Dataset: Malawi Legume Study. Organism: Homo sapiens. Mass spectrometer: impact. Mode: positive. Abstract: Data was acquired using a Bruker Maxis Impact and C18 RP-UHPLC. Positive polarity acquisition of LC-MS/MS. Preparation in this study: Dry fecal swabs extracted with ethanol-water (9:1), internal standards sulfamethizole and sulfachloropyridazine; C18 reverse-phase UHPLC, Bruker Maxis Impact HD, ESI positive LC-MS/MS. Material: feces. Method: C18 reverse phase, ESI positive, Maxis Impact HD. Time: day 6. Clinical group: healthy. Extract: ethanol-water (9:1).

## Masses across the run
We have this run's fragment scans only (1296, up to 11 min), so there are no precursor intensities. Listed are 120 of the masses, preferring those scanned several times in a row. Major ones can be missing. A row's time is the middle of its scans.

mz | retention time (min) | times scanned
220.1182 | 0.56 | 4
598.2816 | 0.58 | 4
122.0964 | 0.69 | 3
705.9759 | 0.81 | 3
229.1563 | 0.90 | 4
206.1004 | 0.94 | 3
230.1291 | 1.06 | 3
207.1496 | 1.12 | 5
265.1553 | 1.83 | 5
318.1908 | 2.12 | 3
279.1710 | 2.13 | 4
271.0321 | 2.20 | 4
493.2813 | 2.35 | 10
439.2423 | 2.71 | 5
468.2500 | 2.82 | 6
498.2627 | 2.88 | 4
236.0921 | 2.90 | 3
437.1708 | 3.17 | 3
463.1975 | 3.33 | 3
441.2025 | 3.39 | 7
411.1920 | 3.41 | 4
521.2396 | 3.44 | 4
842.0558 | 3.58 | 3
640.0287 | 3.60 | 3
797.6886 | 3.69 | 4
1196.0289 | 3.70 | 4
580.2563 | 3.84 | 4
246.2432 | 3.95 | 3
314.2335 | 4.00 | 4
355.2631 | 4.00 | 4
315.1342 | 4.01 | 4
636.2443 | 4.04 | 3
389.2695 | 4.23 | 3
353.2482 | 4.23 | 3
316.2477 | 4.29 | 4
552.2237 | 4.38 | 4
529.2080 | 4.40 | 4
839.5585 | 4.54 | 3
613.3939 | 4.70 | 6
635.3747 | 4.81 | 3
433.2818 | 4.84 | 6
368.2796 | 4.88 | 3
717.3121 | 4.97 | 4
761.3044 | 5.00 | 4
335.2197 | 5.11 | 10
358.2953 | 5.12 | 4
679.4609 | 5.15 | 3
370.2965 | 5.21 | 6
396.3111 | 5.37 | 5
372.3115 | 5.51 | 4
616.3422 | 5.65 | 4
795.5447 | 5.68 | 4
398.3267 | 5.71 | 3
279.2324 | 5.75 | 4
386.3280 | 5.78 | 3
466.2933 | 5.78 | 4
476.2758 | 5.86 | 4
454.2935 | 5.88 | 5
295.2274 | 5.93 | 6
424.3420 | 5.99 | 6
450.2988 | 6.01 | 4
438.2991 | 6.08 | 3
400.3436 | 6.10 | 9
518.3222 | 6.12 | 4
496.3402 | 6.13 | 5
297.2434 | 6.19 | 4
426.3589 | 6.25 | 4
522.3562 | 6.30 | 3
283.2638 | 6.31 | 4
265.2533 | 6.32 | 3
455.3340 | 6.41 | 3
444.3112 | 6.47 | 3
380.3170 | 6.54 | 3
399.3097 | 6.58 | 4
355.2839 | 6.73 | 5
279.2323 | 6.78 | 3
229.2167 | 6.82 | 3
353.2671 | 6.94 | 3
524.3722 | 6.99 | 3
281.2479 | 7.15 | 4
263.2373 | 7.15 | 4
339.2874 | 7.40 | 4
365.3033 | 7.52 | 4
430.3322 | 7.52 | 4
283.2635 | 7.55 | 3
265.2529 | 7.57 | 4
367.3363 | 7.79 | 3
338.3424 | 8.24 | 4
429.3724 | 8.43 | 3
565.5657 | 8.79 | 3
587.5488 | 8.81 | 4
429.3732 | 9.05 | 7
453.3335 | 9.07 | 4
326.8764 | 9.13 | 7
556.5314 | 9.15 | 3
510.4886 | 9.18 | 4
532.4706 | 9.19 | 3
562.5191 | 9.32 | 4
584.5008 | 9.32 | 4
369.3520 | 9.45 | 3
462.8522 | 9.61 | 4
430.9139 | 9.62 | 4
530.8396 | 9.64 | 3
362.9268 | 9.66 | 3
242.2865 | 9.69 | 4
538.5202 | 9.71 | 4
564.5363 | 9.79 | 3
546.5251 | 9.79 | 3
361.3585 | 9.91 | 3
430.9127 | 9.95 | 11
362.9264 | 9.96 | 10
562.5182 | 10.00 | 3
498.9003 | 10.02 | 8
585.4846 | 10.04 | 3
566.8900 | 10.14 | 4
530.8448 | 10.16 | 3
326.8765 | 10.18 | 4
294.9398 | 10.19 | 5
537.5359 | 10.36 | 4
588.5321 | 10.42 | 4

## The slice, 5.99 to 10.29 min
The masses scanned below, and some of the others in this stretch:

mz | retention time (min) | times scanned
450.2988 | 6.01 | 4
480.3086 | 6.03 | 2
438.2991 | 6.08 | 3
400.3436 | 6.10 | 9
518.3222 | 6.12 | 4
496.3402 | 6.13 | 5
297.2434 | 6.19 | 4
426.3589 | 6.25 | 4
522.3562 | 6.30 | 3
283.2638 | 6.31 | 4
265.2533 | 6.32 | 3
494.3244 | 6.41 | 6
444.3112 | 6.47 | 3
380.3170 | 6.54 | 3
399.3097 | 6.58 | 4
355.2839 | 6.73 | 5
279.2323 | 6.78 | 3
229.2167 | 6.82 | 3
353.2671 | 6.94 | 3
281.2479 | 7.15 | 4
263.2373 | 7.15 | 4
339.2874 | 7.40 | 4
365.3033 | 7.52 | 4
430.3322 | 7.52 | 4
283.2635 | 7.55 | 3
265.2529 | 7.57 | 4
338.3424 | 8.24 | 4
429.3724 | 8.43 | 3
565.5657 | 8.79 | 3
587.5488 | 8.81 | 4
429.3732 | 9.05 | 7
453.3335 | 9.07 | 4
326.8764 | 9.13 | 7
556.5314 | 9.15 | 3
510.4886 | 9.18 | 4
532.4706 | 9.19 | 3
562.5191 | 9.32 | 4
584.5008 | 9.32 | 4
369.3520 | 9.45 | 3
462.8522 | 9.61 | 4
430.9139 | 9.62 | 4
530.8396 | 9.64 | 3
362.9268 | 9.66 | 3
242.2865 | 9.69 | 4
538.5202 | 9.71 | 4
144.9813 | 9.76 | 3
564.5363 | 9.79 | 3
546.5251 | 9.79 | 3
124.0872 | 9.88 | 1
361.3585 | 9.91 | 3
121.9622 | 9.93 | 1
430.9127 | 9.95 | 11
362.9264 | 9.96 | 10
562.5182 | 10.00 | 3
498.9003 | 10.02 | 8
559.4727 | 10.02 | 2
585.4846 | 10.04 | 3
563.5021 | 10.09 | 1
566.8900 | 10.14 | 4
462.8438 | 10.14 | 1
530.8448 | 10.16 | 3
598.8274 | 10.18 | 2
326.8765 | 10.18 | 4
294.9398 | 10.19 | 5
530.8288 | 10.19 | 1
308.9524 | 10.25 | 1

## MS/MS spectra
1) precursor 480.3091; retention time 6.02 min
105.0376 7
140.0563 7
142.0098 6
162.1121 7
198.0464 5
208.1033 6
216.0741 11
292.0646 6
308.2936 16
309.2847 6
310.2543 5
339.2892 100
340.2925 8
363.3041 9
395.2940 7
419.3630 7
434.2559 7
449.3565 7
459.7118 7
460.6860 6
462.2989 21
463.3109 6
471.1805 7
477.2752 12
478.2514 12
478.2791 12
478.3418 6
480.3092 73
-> Lipid: LPE 18:1 (C23H46NO7P, [M+H]+).
Peak assignments: m/z 480.3092 precursor | m/z 339.2892 C21H39O3+ | m/z 308.2936 C20H38NO+ | m/z 162.1121 C7H16NO3+

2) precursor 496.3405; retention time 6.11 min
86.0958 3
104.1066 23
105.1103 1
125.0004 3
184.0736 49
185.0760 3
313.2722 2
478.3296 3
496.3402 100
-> Lipid: LPC 16:0 (C24H50NO7P, [M+H]+).
Peak assignments: m/z 496.3402 precursor | m/z 313.2722 C19H37O3+ | m/z 184.0736 C5H15NO4P+ | m/z 125.0004 C2H6O4P+ | m/z 104.1066 C5H14NO+ | m/z 86.0958 C5H12N+

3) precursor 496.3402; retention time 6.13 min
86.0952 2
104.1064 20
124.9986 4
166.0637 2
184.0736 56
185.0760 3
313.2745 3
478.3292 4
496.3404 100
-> Lipid: LPC 16:0 (C24H50NO7P, [M+H]+).
Peak assignments: m/z 496.3404 precursor | m/z 478.3292 C24H49NO6P+ loss of H2O | m/z 184.0736 C5H15NO4P+ | m/z 124.9986 C2H6O4P+ | m/z 104.1064 C5H14NO+ | m/z 86.0952 C5H12N+

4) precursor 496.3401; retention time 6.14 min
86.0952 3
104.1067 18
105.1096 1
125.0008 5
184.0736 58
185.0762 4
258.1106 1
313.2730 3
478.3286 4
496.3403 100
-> [M+H]+ of LPC 16:0, C24H50NO7P (rule-based lipid annotation).
Peak assignments: m/z 496.3403 precursor | m/z 478.3286 C24H49NO6P+ loss of H2O | m/z 313.2730 C19H37O3+ | m/z 184.0736 C5H15NO4P+ | m/z 104.1067 C5H14NO+ | m/z 86.0952 C5H12N+

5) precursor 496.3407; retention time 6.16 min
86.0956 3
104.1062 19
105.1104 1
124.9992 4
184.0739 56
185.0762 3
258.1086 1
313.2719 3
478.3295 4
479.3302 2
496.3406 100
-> Fragments are those of a lysophosphatidylcholine. Mass fits LPC 16:0, C24H50NO7P, as [M+H]+.
Peak assignments: m/z 496.3406 precursor | m/z 478.3295 C24H49NO6P+ loss of H2O | m/z 313.2719 C19H37O3+ | m/z 124.9992 C2H6O4P+ | m/z 104.1062 C5H14NO+ | m/z 86.0956 C5H12N+

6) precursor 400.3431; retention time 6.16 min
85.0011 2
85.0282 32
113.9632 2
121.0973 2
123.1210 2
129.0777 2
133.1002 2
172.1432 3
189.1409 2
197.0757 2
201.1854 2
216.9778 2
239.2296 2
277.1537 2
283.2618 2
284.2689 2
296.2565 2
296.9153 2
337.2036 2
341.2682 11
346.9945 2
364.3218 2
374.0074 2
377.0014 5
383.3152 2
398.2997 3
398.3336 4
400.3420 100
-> Ion formula C23H46NO4+; adduct and structure open. Likely class: Fatty Acyls.
Peak assignments: m/z 400.3420 precursor | m/z 383.3152 C23H43O4+ loss of NH3 | m/z 341.2682 C20H37O4+ loss of C3H9N | m/z 283.2618 C18H35O2+ | m/z 133.1002 C10H13+ | m/z 85.0282 C4H5O2+

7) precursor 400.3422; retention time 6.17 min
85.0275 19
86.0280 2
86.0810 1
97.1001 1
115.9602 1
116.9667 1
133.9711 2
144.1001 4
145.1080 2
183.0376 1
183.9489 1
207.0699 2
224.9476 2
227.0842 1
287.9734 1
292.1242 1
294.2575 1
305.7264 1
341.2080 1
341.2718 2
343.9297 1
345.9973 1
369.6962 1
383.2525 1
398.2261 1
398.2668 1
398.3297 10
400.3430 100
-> Ion formula C23H46NO4+; adduct and structure open. Likely class: Fatty Acyls.
Peak assignments: m/z 400.3430 precursor | m/z 97.1001 C7H13+ | m/z 85.0275 C4H5O2+

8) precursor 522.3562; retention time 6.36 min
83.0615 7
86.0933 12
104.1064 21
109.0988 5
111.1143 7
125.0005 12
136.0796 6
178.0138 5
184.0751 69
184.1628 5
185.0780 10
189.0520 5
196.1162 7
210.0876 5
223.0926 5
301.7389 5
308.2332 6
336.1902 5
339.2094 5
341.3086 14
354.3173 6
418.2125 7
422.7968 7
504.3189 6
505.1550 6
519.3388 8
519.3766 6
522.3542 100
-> Ion formula C26H53NO7P+; adduct and structure open. Likely class: Glycerophospholipids.
Peak assignments: m/z 522.3542 precursor | m/z 308.2332 C15H35NO3P+ | m/z 210.0876 C7H17NO4P+ | m/z 189.0520 C4H14O6P+ | m/z 184.0751 C12H10NO+ | m/z 125.0005 C2H6O4P+ | m/z 104.1064 C5H14NO+

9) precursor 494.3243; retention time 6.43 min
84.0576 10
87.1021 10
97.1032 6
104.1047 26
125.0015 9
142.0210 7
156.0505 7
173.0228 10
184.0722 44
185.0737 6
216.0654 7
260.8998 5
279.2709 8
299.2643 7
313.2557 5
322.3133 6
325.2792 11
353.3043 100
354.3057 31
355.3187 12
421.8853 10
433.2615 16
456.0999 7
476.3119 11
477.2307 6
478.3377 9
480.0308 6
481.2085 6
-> Ion formula C24H49NO7P+; adduct and structure open. Likely class: Glycerophospholipids.
Peak assignments: m/z 476.3119 C24H47NO6P+ loss of H2O | m/z 355.3187 C22H43O3+ | m/z 353.3043 C22H41O3+ | m/z 184.0722 C5H15NO4P+

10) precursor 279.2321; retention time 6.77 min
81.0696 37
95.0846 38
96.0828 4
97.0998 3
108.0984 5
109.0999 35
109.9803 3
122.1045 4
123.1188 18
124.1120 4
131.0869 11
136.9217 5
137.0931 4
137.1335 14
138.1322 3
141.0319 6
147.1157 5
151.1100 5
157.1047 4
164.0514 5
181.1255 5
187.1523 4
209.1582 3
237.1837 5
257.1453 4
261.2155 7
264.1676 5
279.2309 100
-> Ion formula C18H31O2+; adduct and structure open.
Peak assignments: m/z 279.2309 precursor | m/z 237.1837 C15H25O2+ loss of C3H6 | m/z 147.1157 C11H15+ | m/z 109.0999 C8H13+ | m/z 95.0846 C7H11+ | m/z 81.0696 C6H9+

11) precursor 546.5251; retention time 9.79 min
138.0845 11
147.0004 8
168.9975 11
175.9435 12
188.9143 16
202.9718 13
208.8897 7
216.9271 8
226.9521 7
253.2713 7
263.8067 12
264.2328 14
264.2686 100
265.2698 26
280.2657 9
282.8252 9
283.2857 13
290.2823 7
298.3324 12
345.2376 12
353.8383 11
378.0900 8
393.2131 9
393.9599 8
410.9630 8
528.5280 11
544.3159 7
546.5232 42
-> Ion formula C36H68NO2+; adduct and structure open.

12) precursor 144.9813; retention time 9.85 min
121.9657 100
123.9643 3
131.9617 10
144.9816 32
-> Reads as inorganic or metal-containing ion.

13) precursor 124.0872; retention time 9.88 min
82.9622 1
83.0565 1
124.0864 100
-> Ion formula C6H10N3+; adduct and structure open. A better scan would help confirm this.

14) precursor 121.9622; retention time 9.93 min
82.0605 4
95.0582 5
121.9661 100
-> Reads as inorganic or metal-containing ion. A better scan would help confirm this.

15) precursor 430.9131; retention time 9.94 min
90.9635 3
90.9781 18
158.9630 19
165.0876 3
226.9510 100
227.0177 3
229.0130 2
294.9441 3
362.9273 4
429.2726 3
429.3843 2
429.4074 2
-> Reads as salt cluster ion.

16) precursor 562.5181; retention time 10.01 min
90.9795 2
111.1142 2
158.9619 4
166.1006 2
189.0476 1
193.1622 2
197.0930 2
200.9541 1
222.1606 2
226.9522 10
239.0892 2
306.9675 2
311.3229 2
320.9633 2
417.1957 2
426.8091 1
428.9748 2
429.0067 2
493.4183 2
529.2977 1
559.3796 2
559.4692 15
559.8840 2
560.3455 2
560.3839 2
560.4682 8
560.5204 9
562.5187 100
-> Ion formula probably C36H68NO3+. A better scan would help confirm this.

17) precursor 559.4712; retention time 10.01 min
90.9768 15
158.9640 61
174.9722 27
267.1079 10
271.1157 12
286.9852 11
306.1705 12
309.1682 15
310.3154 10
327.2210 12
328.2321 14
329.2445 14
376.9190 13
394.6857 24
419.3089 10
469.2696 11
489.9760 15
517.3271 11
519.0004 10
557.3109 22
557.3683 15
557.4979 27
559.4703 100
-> Ion formula probably C36H63O4+. A better scan would help confirm this. Some main peaks are unassigned, so the spectrum may be mixed.

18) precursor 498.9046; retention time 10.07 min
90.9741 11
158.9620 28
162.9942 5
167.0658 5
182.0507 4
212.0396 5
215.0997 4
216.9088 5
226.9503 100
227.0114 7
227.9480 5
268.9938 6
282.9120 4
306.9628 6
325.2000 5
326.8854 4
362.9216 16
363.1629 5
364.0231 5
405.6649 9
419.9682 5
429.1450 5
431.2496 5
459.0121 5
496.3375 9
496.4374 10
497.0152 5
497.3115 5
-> Reads as salt cluster ion. A better scan would help confirm this.

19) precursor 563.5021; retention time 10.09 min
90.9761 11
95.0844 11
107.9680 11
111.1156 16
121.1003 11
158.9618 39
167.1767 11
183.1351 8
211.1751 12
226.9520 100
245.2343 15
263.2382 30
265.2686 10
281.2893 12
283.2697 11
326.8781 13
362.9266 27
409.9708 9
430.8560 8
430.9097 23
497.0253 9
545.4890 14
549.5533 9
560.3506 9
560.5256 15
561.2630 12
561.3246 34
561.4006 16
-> Ion formula C36H67O4+; adduct and structure open. A better scan would help confirm this. Some main peaks are unassigned, so the spectrum may be mixed.

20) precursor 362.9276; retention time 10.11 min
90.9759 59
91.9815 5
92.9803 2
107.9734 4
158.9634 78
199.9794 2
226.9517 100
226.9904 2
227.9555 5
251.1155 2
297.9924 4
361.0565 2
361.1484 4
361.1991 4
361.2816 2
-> Reads as salt cluster ion.

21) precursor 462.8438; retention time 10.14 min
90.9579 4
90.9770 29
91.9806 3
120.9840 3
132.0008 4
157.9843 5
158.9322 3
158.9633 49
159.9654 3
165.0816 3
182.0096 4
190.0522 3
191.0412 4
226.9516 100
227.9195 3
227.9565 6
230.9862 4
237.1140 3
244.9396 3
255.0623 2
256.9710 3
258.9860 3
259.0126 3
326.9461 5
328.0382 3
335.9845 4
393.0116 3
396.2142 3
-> Reads as inorganic or metal-containing ion.

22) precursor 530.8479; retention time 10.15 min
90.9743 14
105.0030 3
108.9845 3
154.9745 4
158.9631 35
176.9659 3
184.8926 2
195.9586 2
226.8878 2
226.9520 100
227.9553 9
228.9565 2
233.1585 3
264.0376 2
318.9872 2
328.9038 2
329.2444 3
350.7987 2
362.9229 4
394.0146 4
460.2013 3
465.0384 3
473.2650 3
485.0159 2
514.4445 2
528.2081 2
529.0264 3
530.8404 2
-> Reads as inorganic or metal-containing ion.

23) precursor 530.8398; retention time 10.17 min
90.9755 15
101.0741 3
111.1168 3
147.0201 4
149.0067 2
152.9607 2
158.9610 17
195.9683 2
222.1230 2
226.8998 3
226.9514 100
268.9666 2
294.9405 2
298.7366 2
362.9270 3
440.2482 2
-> Reads as inorganic or metal-containing ion.

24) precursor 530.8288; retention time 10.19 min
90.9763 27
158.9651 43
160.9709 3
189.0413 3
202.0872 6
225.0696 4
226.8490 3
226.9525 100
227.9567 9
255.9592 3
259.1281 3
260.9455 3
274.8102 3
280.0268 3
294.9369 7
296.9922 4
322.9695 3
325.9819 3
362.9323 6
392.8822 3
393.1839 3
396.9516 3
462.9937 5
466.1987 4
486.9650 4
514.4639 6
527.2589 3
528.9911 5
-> Reads as inorganic or metal-containing ion.

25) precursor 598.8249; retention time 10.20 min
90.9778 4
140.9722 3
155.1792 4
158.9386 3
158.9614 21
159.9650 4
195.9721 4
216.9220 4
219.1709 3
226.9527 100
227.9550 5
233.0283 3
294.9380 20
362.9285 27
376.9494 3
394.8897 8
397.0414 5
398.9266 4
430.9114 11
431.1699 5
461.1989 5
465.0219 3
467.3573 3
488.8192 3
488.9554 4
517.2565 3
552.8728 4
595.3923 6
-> Reads as inorganic or metal-containing ion.

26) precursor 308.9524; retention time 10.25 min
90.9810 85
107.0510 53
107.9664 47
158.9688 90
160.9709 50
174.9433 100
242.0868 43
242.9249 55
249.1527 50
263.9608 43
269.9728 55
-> Reads as inorganic or metal-containing ion.

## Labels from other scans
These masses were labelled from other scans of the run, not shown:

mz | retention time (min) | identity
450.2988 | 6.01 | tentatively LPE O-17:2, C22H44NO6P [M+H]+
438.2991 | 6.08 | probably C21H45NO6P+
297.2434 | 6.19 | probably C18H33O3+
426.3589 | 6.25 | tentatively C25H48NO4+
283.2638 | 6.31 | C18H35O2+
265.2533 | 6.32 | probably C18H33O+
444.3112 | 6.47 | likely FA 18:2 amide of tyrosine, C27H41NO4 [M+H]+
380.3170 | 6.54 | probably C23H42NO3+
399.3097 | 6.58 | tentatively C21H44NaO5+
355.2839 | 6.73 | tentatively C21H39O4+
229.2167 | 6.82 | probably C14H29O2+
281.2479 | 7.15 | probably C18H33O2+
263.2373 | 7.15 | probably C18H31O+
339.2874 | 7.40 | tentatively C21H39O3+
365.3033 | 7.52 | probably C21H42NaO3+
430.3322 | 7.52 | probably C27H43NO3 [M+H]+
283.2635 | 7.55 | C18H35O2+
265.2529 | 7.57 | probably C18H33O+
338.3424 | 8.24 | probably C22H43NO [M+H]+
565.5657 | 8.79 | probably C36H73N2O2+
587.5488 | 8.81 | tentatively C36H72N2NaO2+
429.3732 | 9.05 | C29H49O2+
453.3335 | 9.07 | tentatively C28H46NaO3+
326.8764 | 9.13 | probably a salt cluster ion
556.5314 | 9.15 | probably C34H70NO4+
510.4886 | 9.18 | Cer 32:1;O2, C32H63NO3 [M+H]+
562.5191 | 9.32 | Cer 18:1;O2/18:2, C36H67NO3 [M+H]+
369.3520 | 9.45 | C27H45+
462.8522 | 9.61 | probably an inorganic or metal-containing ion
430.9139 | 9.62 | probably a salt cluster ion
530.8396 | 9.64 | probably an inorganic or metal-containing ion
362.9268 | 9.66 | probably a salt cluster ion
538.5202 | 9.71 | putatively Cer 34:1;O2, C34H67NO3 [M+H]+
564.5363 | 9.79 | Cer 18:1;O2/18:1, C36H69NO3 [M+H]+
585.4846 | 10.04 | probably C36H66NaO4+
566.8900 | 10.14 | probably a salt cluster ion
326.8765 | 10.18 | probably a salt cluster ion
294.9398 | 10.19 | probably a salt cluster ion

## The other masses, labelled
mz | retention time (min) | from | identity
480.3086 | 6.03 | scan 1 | LPE 18:1, C23H46NO7P [M+H]+
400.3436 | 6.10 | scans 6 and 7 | C23H46NO4+
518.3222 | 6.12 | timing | probably [M+Na]+ of the molecule that gives 496.3402 (LPC 16:0)
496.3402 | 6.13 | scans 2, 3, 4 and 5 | LPC 16:0, C24H50NO7P [M+H]+
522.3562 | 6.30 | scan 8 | C26H53NO7P+
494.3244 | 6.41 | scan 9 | C24H49NO7P+
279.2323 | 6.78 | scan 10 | C18H31O2+
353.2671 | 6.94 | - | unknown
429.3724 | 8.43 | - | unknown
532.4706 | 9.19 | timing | probably [M+Na]+ of the molecule that gives 510.4886 (Cer 32:1;O2)
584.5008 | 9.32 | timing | probably [M+Na]+ of the molecule that gives 562.5191 (Cer 18:1;O2/18:2)
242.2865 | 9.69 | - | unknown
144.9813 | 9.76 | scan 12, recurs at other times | probably an inorganic or metal-containing ion (perhaps background, or a peak's tail)
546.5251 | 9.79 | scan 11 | probably C36H68NO2+
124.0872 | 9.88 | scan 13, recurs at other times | probably C6H10N3+ (perhaps background, or a peak's tail)
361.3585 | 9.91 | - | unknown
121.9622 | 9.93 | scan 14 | probably an inorganic or metal-containing ion
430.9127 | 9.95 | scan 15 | probably a salt cluster ion
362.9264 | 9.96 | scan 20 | probably a salt cluster ion
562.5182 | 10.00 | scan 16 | tentatively C36H68NO3+
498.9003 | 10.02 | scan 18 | probably a salt cluster ion
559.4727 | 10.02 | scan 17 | tentatively C36H63O4+ (the spectrum may be mixed)
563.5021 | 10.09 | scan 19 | probably C36H67O4+ (the spectrum may be mixed)
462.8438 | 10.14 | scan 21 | probably an inorganic or metal-containing ion
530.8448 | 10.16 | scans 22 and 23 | probably an inorganic or metal-containing ion
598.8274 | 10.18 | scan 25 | probably an inorganic or metal-containing ion
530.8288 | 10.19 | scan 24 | probably an inorganic or metal-containing ion
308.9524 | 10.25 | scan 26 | probably an inorganic or metal-containing ion

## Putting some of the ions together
- At 6.13 min, 2 masses probably come from one molecule, LPC 16:0 (C24H50NO7P): 496.3402 [M+H]+ and 518.3222 [M+Na]+.
- At 9.18 min, 2 masses probably come from one molecule, Cer 32:1;O2 (C32H63NO3): 510.4886 [M+H]+ and 532.4706 [M+Na]+.
- At 9.32 min, 2 masses probably come from one molecule, Cer 18:1;O2/18:2 (C36H67NO3): 562.5191 [M+H]+ and 584.5008 [M+Na]+.